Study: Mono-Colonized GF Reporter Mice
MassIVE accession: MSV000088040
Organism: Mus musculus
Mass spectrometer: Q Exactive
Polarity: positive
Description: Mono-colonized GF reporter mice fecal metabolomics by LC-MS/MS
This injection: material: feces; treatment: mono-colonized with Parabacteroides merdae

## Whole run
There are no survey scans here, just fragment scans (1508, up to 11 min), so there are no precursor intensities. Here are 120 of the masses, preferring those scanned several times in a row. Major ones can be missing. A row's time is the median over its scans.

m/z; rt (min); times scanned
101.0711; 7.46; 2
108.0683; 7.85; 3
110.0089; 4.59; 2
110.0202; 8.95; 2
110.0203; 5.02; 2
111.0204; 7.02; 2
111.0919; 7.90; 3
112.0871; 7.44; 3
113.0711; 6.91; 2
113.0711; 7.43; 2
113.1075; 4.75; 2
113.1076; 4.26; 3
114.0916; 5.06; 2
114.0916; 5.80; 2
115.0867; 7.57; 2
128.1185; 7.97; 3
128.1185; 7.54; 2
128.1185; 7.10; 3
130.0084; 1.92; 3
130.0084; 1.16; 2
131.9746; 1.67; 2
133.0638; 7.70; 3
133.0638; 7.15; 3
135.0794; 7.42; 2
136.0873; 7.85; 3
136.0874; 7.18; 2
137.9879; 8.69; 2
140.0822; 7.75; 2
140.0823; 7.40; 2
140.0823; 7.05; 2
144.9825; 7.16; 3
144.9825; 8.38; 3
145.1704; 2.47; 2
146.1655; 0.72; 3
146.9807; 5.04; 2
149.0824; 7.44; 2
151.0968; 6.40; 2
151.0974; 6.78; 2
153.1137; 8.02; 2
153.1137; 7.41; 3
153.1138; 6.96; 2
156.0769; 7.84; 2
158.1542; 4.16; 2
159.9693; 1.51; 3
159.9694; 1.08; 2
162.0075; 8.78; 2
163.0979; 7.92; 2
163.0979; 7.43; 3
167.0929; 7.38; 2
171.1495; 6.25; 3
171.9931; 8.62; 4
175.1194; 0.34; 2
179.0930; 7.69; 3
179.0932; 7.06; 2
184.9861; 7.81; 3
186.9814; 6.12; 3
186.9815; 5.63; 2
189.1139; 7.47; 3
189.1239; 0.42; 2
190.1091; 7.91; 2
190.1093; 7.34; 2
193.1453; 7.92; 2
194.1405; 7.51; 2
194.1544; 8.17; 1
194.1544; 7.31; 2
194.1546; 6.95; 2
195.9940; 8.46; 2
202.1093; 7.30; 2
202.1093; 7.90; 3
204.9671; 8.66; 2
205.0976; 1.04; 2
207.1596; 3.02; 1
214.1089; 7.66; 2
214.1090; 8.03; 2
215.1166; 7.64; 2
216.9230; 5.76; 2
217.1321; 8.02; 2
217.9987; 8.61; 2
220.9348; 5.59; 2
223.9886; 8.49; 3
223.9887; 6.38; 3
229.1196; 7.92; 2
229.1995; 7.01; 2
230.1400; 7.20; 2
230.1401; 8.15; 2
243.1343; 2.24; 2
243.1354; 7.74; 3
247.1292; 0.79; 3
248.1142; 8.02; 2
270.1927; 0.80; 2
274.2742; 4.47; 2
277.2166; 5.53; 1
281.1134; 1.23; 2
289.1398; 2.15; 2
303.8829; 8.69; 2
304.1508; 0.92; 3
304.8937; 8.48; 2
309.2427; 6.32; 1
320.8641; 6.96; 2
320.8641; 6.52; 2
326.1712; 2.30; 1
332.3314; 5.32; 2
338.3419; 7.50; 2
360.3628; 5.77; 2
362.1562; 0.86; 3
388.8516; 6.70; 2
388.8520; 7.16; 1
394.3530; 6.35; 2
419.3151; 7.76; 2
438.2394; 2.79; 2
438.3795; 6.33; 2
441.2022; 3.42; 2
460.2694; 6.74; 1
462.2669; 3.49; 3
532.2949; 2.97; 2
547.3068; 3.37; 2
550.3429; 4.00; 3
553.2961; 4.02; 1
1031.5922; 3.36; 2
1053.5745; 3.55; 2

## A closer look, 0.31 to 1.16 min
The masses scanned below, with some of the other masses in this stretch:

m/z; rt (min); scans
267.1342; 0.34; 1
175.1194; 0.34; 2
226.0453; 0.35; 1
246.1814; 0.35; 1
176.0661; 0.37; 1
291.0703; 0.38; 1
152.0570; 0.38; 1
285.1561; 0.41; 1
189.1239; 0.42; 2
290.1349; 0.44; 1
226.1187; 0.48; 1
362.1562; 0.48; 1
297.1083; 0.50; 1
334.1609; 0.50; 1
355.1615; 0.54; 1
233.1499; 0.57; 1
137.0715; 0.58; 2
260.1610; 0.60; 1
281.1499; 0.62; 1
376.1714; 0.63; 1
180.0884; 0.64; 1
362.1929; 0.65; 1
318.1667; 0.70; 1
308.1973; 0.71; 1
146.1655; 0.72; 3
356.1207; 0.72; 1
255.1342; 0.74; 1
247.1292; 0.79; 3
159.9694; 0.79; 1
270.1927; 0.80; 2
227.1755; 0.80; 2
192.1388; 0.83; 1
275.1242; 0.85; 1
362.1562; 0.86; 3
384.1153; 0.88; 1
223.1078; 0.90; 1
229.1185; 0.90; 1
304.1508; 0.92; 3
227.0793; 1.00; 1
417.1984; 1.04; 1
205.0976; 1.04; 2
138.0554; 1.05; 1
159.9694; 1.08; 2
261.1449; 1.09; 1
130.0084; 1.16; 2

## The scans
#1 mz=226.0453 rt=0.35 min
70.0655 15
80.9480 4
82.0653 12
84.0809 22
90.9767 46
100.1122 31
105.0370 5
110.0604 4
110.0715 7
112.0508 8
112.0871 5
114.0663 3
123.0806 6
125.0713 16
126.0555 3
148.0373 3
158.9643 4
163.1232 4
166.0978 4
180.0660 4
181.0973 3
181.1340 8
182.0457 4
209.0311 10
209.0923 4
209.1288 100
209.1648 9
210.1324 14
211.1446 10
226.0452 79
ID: Low-mass fragments fit 112.0508 C4H6N3O+.

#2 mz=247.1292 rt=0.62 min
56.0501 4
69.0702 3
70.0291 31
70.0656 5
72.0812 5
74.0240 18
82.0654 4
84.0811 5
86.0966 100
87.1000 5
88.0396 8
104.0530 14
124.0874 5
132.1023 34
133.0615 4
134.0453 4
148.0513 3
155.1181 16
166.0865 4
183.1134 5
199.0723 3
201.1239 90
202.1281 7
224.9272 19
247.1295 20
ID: Ion C10H19N2O5+, likely [M+H]+ of C10H18N2O5; structure open.
Ranked candidates for C10H18N2O5 [M+H]+: 0.43 beta-Aspartylleucine, CC(C)CC(NC(=O)CC(N)C(=O)O)C(=O)O | 0.03 Asp-Ile, CCC(C)C(NC(=O)C(N)CC(=O)O)C(=O)O | 0.54 not listed
Assigned peaks: 247.1295 C10H19N2O5+ (precursor) | 201.1239 C9H17N2O3+ (CH2O2 lost) | 183.1134 C9H15N2O2+ (CH2O2 + H2O lost) | 166.0865 C9H12NO2+ | 155.1181 C8H15N2O+ (C2H4O4 lost) | 134.0453 C4H8NO4+ | 132.1023 C6H14NO2+ | 88.0396 C3H6NO2+ | 86.0966 C5H12N+ | 84.0811 C5H10N+ | 74.0240 C2H4NO2+ | 72.0812 C4H10N+ | 70.0656 C4H8N+ | 70.0291 C3H4NO+

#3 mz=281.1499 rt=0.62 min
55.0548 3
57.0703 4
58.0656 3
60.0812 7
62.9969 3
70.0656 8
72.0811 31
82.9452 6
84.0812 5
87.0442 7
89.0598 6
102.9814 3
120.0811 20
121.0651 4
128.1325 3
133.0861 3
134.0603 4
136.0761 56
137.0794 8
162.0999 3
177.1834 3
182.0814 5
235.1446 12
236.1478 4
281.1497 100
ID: Ion C14H21N2O4+, likely [M+H]+ of C14H20N2O4; structure open. Class: Carboxylic acids and derivatives.
Ranked candidates for C14H20N2O4 [M+H]+: 0.17 Val-Tyr, CC(C)C(N)C(=O)NC(Cc1ccc(O)cc1)C(=O)O | 0.04 Tyrosyl-Valine, CC(C)C(NC(=O)C(N)Cc1ccc(O)cc1)C(=O)O | 0.79 not listed
Assigned peaks: 281.1497 C14H21N2O4+ (precursor) | 235.1446 C13H19N2O2+ (CH2O2 lost) | 182.0814 C9H12NO3+ (C5H9NO lost) | 136.0761 C8H10NO+ | 134.0603 C8H8NO+ | 121.0651 C8H9O+ | 120.0811 C8H10N+ | 87.0442 C4H7O2+ | 84.0812 C5H10N+ | 72.0811 C4H10N+ | 70.0656 C4H8N+ | 60.0812 C3H10N+ | 58.0656 C3H8N+ | 57.0703 C4H9+ | 55.0548 C4H7+

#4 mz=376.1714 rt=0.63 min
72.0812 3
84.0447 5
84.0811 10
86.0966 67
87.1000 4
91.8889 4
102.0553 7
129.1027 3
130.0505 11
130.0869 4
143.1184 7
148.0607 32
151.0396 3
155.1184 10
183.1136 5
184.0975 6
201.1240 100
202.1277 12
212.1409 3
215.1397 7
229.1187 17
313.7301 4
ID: Ion C15H26N3O8+, likely [M+H]+ of C15H25N3O8; structure open.
Ranked candidates for C15H25N3O8 [M+H]+: 0.07 Asp-Ile-Glu, CCC(C)C(NC(=O)C(N)CC(=O)O)C(=O)NC(CCC(=O)O)C(=O)O | 0.05 Asp-Leu-Glu, CC(C)CC(NC(=O)C(N)CC(=O)O)C(=O)NC(CCC(=O)O)C(=O)O | 0.88 not listed
Assigned peaks: 229.1187 C10H17N2O4+ | 215.1397 C10H19N2O3+ | 201.1240 C9H17N2O3+ | 184.0975 C9H14NO3+ | 183.1136 C9H15N2O2+ | 155.1184 C8H15N2O+ | 148.0607 C5H10NO4+ | 143.1184 C7H15N2O+ | 130.0869 C6H12NO2+ | 130.0505 C5H8NO3+ | 102.0553 C4H8NO2+ | 86.0966 C5H12N+ | 84.0811 C5H10N+ | 84.0447 C4H6NO+

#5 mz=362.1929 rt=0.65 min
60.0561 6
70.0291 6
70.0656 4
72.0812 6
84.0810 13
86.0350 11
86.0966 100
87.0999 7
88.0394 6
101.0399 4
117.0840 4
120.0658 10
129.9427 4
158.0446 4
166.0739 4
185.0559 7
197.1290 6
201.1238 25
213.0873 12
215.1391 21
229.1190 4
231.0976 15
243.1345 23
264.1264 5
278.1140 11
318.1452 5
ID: Ion C15H28N3O7+, likely [M+H]+ of C15H27N3O7; structure open. Class: Polypeptides.
Ranked candidates for C15H27N3O7 [M+H]+: 0.12 Leu-Glu-Thr, CC(C)CC(N)C(=O)NC(CCC(=O)O)C(=O)NC(C(=O)O)C(C)O | 0.07 Ile-Glu-Thr, CCC(C)C(N)C(=O)NC(CCC(=O)O)C(=O)NC(C(=O)O)C(C)O | 0.81 not listed
Assigned peaks: 278.1140 C13H16N3O4+ | 243.1345 C11H19N2O4+ | 231.0976 C9H15N2O5+ | 229.1190 C10H17N2O4+ | 215.1391 C10H19N2O3+ | 213.0873 C9H13N2O4+ | 201.1238 C9H17N2O3+ | 197.1290 C10H17N2O2+ | 185.0559 C7H9N2O4+ | 158.0446 C6H8NO4+ | 120.0658 C4H10NO3+ | 88.0394 C3H6NO2+ | 86.0966 C5H12N+ | 84.0810 C5H10N+ | 72.0812 C4H10N+ | 70.0656 C4H8N+ | 70.0291 C3H4NO+

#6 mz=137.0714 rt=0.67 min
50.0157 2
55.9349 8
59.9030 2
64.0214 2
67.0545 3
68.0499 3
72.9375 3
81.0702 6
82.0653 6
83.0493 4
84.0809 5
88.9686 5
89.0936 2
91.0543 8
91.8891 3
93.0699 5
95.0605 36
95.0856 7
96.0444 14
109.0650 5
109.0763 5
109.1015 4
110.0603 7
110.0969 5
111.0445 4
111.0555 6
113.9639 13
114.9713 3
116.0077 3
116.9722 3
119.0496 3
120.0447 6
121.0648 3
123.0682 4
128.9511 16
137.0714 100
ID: The ion is C7H9N2O+.
Assigned peaks: 137.0714 C7H9N2O+ (precursor) | 120.0447 C7H6NO+ (NH3 lost) | 111.0555 C5H7N2O+ (C2H2 lost) | 110.0603 C6H8NO+ (HCN lost) | 109.0763 C6H9N2+ (CO lost) | 96.0444 C5H6NO+ (C2H3N lost) | 95.0605 C5H7N2+ (C2H2O lost) | 83.0493 C5H7O+ (C2H2N2 lost) | 82.0653 C5H8N+ (C2HNO lost) | 81.0702 C6H9+ (CN2O lost) | 68.0499 C4H6N+ (C3H3NO lost) | 67.0545 C5H7+ (C2H2N2O lost)

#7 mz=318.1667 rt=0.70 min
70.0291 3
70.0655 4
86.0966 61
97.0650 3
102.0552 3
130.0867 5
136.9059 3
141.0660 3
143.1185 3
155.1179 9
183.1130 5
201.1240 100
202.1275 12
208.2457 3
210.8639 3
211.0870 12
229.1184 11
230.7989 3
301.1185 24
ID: Ion C13H24N3O6+, likely [M+H]+ of C13H23N3O6; structure open.
Ranked candidates for C13H23N3O6 [M+H]+: 0.16 Asp-Ile-Ala, CCC(C)C(NC(=O)C(N)CC(=O)O)C(=O)NC(C)C(=O)O | 0.09 Leu-Asp-Ala, CC(C)CC(N)C(=O)NC(CC(=O)O)C(=O)NC(C)C(=O)O | 0.07 Asp-Leu-Ala, CC(C)CC(NC(=O)C(N)CC(=O)O)C(=O)NC(C)C(=O)O | 0.04 Ile-Asp-Ala, CCC(C)C(N)C(=O)NC(CC(=O)O)C(=O)NC(C)C(=O)O | 0.64 not listed
Assigned peaks: 229.1184 C10H17N2O4+ (C3H7NO2 lost) | 201.1240 C9H17N2O3+ | 183.1130 C9H15N2O2+ | 155.1179 C8H15N2O+ | 130.0867 C6H12NO2+ | 86.0966 C5H12N+ | 70.0655 C4H8N+

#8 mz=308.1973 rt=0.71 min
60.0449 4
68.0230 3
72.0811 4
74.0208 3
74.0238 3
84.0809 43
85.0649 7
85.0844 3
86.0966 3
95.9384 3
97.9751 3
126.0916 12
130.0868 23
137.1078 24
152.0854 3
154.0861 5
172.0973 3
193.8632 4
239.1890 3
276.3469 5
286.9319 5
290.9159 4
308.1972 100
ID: The ion is C16H26N3O3+. Class: Carboxylic acids and derivatives.
Ranked candidates for C16H25N3O3 [M+H]+: 0.09 CC(=O)NC(CCCCn1c(C)nc2c1CCCC2)C(=O)O (in silico) | 0.04 CC(=O)NC(CCCCn1ccnc1C1CCCC1)C(=O)O (in silico) | 0.87 not listed
Assigned peaks: 308.1972 C16H26N3O3+ (precursor) | 172.0973 C8H14NO3+ | 154.0861 C8H12NO2+ | 137.1078 C8H13N2+ | 130.0868 C6H12NO2+ | 126.0916 C7H12NO+ | 86.0966 C5H12N+ | 85.0649 C5H9O+ | 84.0809 C5H10N+ | 74.0238 C2H4NO2+ | 72.0811 C4H10N+ | 60.0449 C2H6NO+

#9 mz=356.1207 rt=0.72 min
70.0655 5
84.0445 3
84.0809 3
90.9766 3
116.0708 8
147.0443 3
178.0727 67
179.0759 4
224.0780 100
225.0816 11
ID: Ion C13H18N5O7+, likely [M+H]+ of C13H17N5O7; structure open. Class: Purine nucleosides.
Ranked candidates for C13H17N5O7 [M+H]+: 0.39 CC(Nc1nc(O)c2ncn(C3OC(CO)C(O)C3O)c2n1)C(=O)O | 0.04 CC(C(=O)O)C12N=CN(C3OC(CO)C(O)C3O)C1=NC(=N)NC2=O | 0.57 not listed
Assigned peaks: 224.0780 C8H10N5O3+ | 178.0727 C7H8N5O+ | 116.0708 C5H10NO2+ | 70.0655 C4H8N+

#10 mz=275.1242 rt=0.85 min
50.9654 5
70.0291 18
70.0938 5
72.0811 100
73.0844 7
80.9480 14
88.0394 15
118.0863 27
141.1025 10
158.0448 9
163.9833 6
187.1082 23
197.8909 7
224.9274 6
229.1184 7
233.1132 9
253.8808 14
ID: Ion C11H19N2O6+, likely [M+H]+ of C11H18N2O6; structure open. Class: Carboxylic acids and derivatives.
Assigned peaks: 233.1132 C9H17N2O5+ (C2H2O lost) | 229.1184 C10H17N2O4+ (CH2O2 lost) | 187.1082 C8H15N2O3+ (C3H4O3 lost) | 158.0448 C6H8NO4+ | 141.1025 C7H13N2O+ | 118.0863 C5H12NO2+ | 88.0394 C3H6NO2+ | 72.0811 C4H10N+ | 70.0291 C3H4NO+

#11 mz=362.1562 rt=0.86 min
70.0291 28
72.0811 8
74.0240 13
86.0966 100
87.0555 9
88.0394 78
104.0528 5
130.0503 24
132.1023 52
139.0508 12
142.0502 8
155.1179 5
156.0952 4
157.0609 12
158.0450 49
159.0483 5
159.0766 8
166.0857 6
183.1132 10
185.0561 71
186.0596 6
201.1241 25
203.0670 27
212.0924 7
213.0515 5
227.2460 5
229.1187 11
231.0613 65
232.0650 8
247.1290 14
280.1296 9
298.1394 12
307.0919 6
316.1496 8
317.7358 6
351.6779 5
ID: Ion C14H24N3O8+, likely [M+H]+ of C14H23N3O8; structure open.
Ranked candidates for C14H23N3O8 [M+H]+: 0.12 Asp-Asp-Ile, CCC(C)C(NC(=O)C(CC(=O)O)NC(=O)C(N)CC(=O)O)C(=O)O | 0.11 Asp-Asp-Leu, CC(C)CC(NC(=O)C(CC(=O)O)NC(=O)C(N)CC(=O)O)C(=O)O | 0.77 not listed
Assigned peaks: 316.1496 C13H22N3O6+ (CH2O2 lost) | 298.1394 C13H20N3O5+ (CH2O2 + H2O lost) | 280.1296 C13H18N3O4+ | 247.1290 C10H19N2O5+ | 231.0613 C8H11N2O6+ | 229.1187 C10H17N2O4+ | 213.0515 C8H9N2O5+ | 212.0924 C10H14NO4+ | 203.0670 C7H11N2O5+ | 201.1241 C9H17N2O3+ | 185.0561 C7H9N2O4+ | 183.1132 C9H15N2O2+ | 166.0857 C9H12NO2+ | 159.0766 C6H11N2O3+ | 158.0450 C6H8NO4+ | 157.0609 C6H9N2O3+ | 155.1179 C8H15N2O+ | 142.0502 C6H8NO3+ | 139.0508 C6H7N2O2+ | 132.1023 C6H14NO2+ | 130.0503 C5H8NO3+ | 88.0394 C3H6NO2+ | 87.0555 C3H7N2O+ | 86.0966 C5H12N+ | 74.0240 C2H4NO2+ | 72.0811 C4H10N+ | 70.0291 C3H4NO+

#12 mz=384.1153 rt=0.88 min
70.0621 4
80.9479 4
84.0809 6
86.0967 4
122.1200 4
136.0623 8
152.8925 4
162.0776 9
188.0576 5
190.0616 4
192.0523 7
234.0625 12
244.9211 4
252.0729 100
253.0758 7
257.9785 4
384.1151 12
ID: Putatively S-N6-succinyladenosine (C14H17N5O8, [M+H]+): O=C(O)CC(Nc1ncnc2c1ncn2C1OC(CO)C(O)C1O)C(=O)O. Compound class: Nucleosides, nucleotides, and analogues / Purine nucleosides.
Assigned peaks: 384.1151 C14H18N5O8+ (precursor) | 252.0729 C9H10N5O4+ from *n1cnc2c(NC(CC(=O)O)C(=O)O)ncnc21 | 234.0625 C9H8N5O3+ | 192.0523 C7H6N5O2+ | 188.0576 C8H6N5O+ | 162.0776 C7H8N5+ | 136.0623 C5H6N5+ protonated adenine

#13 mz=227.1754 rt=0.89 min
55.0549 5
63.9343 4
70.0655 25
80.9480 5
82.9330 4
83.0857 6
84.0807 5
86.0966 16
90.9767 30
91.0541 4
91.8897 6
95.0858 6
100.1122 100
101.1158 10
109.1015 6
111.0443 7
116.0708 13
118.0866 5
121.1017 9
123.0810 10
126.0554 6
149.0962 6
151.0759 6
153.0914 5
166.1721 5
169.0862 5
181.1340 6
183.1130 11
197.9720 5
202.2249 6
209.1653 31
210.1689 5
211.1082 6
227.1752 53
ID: Ion C12H23N2O2+, likely [M+H]+ of C12H22N2O2; structure open.
Ranked candidates for C12H22N2O2 [M+H]+: 0.09 1,8-diazacyclotetradecane-2,7-dione, O=C1CCCCC(=O)NCCCCCCN1 | 0.06 3-(2-methylbutyl)-6-propan-2-ylpiperazine-2,5-dione, CCC(C)CC1NC(=O)C(C(C)C)NC1=O | 0.05 6-butan-2-yl-1-methyl-3-propan-2-ylpiperazine-2,5-dione, CCC(C)C1C(=O)NC(C(C)C)C(=O)N1C | 0.04 3-pentyl-6-propan-2-ylpiperazine-2,5-dione, CCCCCC1NC(=O)C(C(C)C)NC1=O | 0.76 not listed
Assigned peaks: 227.1752 C12H23N2O2+ (precursor) | 209.1653 C12H21N2O+ (H2O lost) | 183.1130 C9H15N2O2+ (C3H8 lost) | 181.1340 C10H17N2O+ (C2H6O lost) | 153.0914 C9H13O2+ (C3H10N2 lost) | 149.0962 C10H13O+ | 126.0554 C6H8NO2+ | 123.0810 C8H11O+ | 121.1017 C9H13+ | 118.0866 C5H12NO2+ | 116.0708 C5H10NO2+ | 111.0443 C6H7O2+ | 109.1015 C8H13+ | 100.1122 C6H14N+ | 95.0858 C7H11+ | 91.0541 C7H7+ | 86.0966 C5H12N+ | 84.0807 C5H10N+ | 83.0857 C6H11+ | 70.0655 C4H8N+ | 55.0549 C4H7+

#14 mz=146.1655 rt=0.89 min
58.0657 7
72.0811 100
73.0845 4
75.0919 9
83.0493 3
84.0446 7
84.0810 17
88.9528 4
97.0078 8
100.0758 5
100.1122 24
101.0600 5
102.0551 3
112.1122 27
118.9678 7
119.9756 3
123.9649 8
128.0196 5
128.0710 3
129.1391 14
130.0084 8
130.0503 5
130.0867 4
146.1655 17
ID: [M+H]+ of C7H19N3: spermidine, NCCCCNCCCN. Class: Organonitrogen compounds.
Ranked candidates for C7H19N3 [M+H]+: 0.93 spermidine, NCCCCNCCCN | 0.07 not listed
Assigned peaks: 146.1655 C7H20N3+ (precursor) | 129.1391 C7H17N2+ (NH3 lost) | 100.1122 C6H14N+ (CH6N2 lost) | 75.0919 C3H11N2+ (C4H9N lost) | 72.0811 C4H10N+ from *CCCCN | 58.0657 C3H8N+ (C4H12N2 lost)

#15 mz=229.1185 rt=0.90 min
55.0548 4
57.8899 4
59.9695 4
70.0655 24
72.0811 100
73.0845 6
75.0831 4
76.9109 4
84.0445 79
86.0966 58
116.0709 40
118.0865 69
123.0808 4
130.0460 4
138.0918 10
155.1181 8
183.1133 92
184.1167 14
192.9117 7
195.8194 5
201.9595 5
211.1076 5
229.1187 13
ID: The ion is C10H17N2O4+. Class: Carboxylic acids and derivatives.
Ranked candidates for C10H16N2O4 [M+H]+: 0.29 Pyroglutamylvaline, CC(C)C(NC(=O)C1CCC(=O)N1)C(=O)O | 0.07 3-(3,6-dioxo-5-propan-2-ylpiperazin-2-yl)propanoic acid, CC(C)C1NC(=O)C(CCC(=O)O)NC1=O | 0.64 not listed
Assigned peaks: 229.1187 C10H17N2O4+ (precursor) | 211.1076 C10H15N2O3+ (H2O lost) | 183.1133 C9H15N2O2+ (CH2O2 lost) | 155.1181 C8H15N2O+ (C2H2O3 lost) | 138.0918 C8H12NO+ (C2H5NO3 lost) | 123.0808 C8H11O+ | 118.0865 C5H12NO2+ | 116.0709 C5H10NO2+ | 86.0966 C5H12N+ | 84.0445 C4H6NO+ | 72.0811 C4H10N+ | 70.0655 C4H8N+

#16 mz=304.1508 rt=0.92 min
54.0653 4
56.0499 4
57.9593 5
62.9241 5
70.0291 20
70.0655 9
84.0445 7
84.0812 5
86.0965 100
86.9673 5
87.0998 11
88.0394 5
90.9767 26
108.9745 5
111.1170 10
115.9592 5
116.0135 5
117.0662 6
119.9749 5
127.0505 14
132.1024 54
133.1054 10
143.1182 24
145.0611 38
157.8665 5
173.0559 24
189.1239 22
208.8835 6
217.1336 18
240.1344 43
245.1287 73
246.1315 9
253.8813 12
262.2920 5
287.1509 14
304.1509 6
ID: Ion C12H22N3O6+, likely [M+H]+ of C12H21N3O6; structure open.
Ranked candidates for C12H21N3O6 [M+H]+: 0.14 Asp-Gly-Leu, CC(C)CC(NC(=O)CNC(=O)C(N)CC(=O)O)C(=O)O | 0.08 Asp-Gly-Ile, CCC(C)C(NC(=O)CNC(=O)C(N)CC(=O)O)C(=O)O | 0.78 not listed
Assigned peaks: 304.1509 C12H22N3O6+ (precursor) | 240.1344 C11H18N3O3+ (CH2O2 + H2O lost) | 189.1239 C8H17N2O3+ | 173.0559 C6H9N2O4+ | 145.0611 C5H9N2O3+ | 143.1182 C7H15N2O+ | 132.1024 C6H14NO2+ | 127.0505 C5H7N2O2+ | 117.0662 C4H9N2O2+ | 111.1170 C8H15+ | 88.0394 C3H6NO2+ | 86.0965 C5H12N+ | 84.0812 C5H10N+ | 84.0445 C4H6NO+ | 70.0655 C4H8N+ | 70.0291 C3H4NO+ | 56.0499 C3H6N+

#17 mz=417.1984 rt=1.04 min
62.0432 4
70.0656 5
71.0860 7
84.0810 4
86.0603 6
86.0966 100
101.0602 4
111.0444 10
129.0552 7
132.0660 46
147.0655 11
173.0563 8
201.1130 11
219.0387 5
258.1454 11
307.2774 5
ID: Ion C17H29N4O8+, likely [M+H]+ of C17H28N4O8; structure open. Class: Carboxylic acids and derivatives.
Ranked candidates for C17H28N4O8 [M+H]+: 0.15 CCC(C)C(NC(=O)C(CC(=O)O)NC(=O)CN)C(=O)N1CC(O)CC1C(=O)O (in silico) | 0.04 CC(C)CC(NC(=O)C(CC(=O)O)NC(=O)CN)C(=O)N1CC(O)CC1C(=O)O (in silico) | 0.81 not listed
Assigned peaks: 258.1454 C11H20N3O4+ | 173.0563 C6H9N2O4+ | 147.0655 C6H11O4+ | 132.0660 C5H10NO3+ | 129.0552 C6H9O3+ | 111.0444 C6H7O2+ | 101.0602 C5H9O2+ | 86.0966 C5H12N+ | 86.0603 C4H8NO+ | 84.0810 C5H10N+ | 71.0860 C5H11+ | 70.0656 C4H8N+

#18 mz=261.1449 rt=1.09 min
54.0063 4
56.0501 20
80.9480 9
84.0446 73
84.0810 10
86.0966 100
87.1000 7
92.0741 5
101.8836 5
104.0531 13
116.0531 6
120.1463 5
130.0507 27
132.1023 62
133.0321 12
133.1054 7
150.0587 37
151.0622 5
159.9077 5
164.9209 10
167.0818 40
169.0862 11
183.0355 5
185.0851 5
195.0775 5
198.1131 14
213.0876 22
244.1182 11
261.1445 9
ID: Tentative: gamma-Glutamylleucine (C11H20N2O5, [M+H]+), CC(C)CC(N=C(O)CCC(N)C(=O)O)C(=O)O, or a close isomer. Belongs to Carboxylic acids and derivatives.
Assigned peaks: 261.1445 C11H21N2O5+ (precursor) | 244.1182 C11H18NO5+ (NH3 lost) | 198.1131 C10H16NO3+ (CH5NO2 lost) | 132.1023 C6H14NO2+ | 130.0507 C5H8NO3+ | 86.0966 C5H12N+ | 84.0446 C4H6NO+ | 56.0501 C3H6N+

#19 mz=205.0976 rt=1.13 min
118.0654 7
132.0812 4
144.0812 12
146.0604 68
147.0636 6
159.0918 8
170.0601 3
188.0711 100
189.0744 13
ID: Tryptophan, C11H12N2O2, [M+H]+, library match (level 2). SMILES NC(Cc1c[nH]c2ccccc12)C(=O)O The isomer O=C(O)CNCc1c[nH]c2ccccc12 fits about as well.
Assigned peaks: 188.0711 C11H10NO2+ (NH3 lost) | 170.0601 C11H8NO+ (H2O + NH3 lost) | 159.0918 C10H11N2+ (CH2O2 lost) | 146.0604 C9H8NO+ (C2H5NO lost) | 144.0812 C10H10N+ (CH3NO2 lost) | 132.0812 C9H10N+ (C2H3NO2 lost) | 118.0654 C8H8N+ (C3H5NO2 lost)

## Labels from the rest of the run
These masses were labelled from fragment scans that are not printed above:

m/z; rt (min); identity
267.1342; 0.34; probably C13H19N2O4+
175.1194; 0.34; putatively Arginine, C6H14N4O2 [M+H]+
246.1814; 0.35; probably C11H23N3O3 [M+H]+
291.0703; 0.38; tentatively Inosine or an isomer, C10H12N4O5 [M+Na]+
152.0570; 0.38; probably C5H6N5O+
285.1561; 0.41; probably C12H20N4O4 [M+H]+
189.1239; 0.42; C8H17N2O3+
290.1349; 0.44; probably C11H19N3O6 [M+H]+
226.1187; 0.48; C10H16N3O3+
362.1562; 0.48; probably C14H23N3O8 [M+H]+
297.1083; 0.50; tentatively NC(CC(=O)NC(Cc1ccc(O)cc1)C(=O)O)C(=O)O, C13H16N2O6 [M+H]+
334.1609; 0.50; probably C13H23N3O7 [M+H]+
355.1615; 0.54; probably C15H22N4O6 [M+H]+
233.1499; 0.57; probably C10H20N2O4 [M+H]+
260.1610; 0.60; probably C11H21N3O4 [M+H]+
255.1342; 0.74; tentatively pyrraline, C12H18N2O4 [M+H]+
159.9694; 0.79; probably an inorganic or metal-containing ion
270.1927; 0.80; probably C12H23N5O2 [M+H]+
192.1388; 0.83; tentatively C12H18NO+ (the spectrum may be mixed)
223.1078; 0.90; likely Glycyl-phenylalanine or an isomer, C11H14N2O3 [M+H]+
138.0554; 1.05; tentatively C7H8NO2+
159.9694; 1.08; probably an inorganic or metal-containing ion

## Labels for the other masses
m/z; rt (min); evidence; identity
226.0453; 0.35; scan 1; unassigned
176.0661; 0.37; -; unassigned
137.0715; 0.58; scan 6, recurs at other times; C7H9N2O+ (perhaps background, or a peak's tail)
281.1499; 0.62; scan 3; probably C14H20N2O4 [M+H]+
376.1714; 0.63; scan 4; probably C15H25N3O8 [M+H]+
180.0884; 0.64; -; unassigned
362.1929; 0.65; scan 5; probably C15H27N3O7 [M+H]+
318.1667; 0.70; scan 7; probably C13H23N3O6 [M+H]+
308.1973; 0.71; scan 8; C16H26N3O3+
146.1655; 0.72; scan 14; spermidine, C7H19N3 [M+H]+
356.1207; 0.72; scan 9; probably C13H17N5O7 [M+H]+
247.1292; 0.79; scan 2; probably C10H18N2O5 [M+H]+
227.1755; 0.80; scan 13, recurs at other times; probably C12H22N2O2 [M+H]+ (perhaps background, or a peak's tail)
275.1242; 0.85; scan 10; probably C11H18N2O6 [M+H]+
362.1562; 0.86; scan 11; probably C14H23N3O8 [M+H]+
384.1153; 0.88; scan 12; putatively S-N6-succinyladenosine, C14H17N5O8 [M+H]+
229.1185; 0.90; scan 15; C10H17N2O4+
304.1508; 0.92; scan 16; probably C12H21N3O6 [M+H]+
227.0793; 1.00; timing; probably [M+Na]+ of the molecule that gives 205.0976 (putatively Tryptophan or an isomer)
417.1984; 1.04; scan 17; probably C17H28N4O8 [M+H]+
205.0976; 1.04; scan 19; putatively Tryptophan or an isomer, C11H12N2O2 [M+H]+
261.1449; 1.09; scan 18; tentatively gamma-Glutamylleucine or an isomer, C11H20N2O5 [M+H]+
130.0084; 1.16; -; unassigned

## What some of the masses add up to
- At 1.04 min, 2 masses probably come from one molecule, putatively Tryptophan or an isomer (C11H12N2O2): 205.0976 [M+H]+ and 227.0793 [M+Na]+.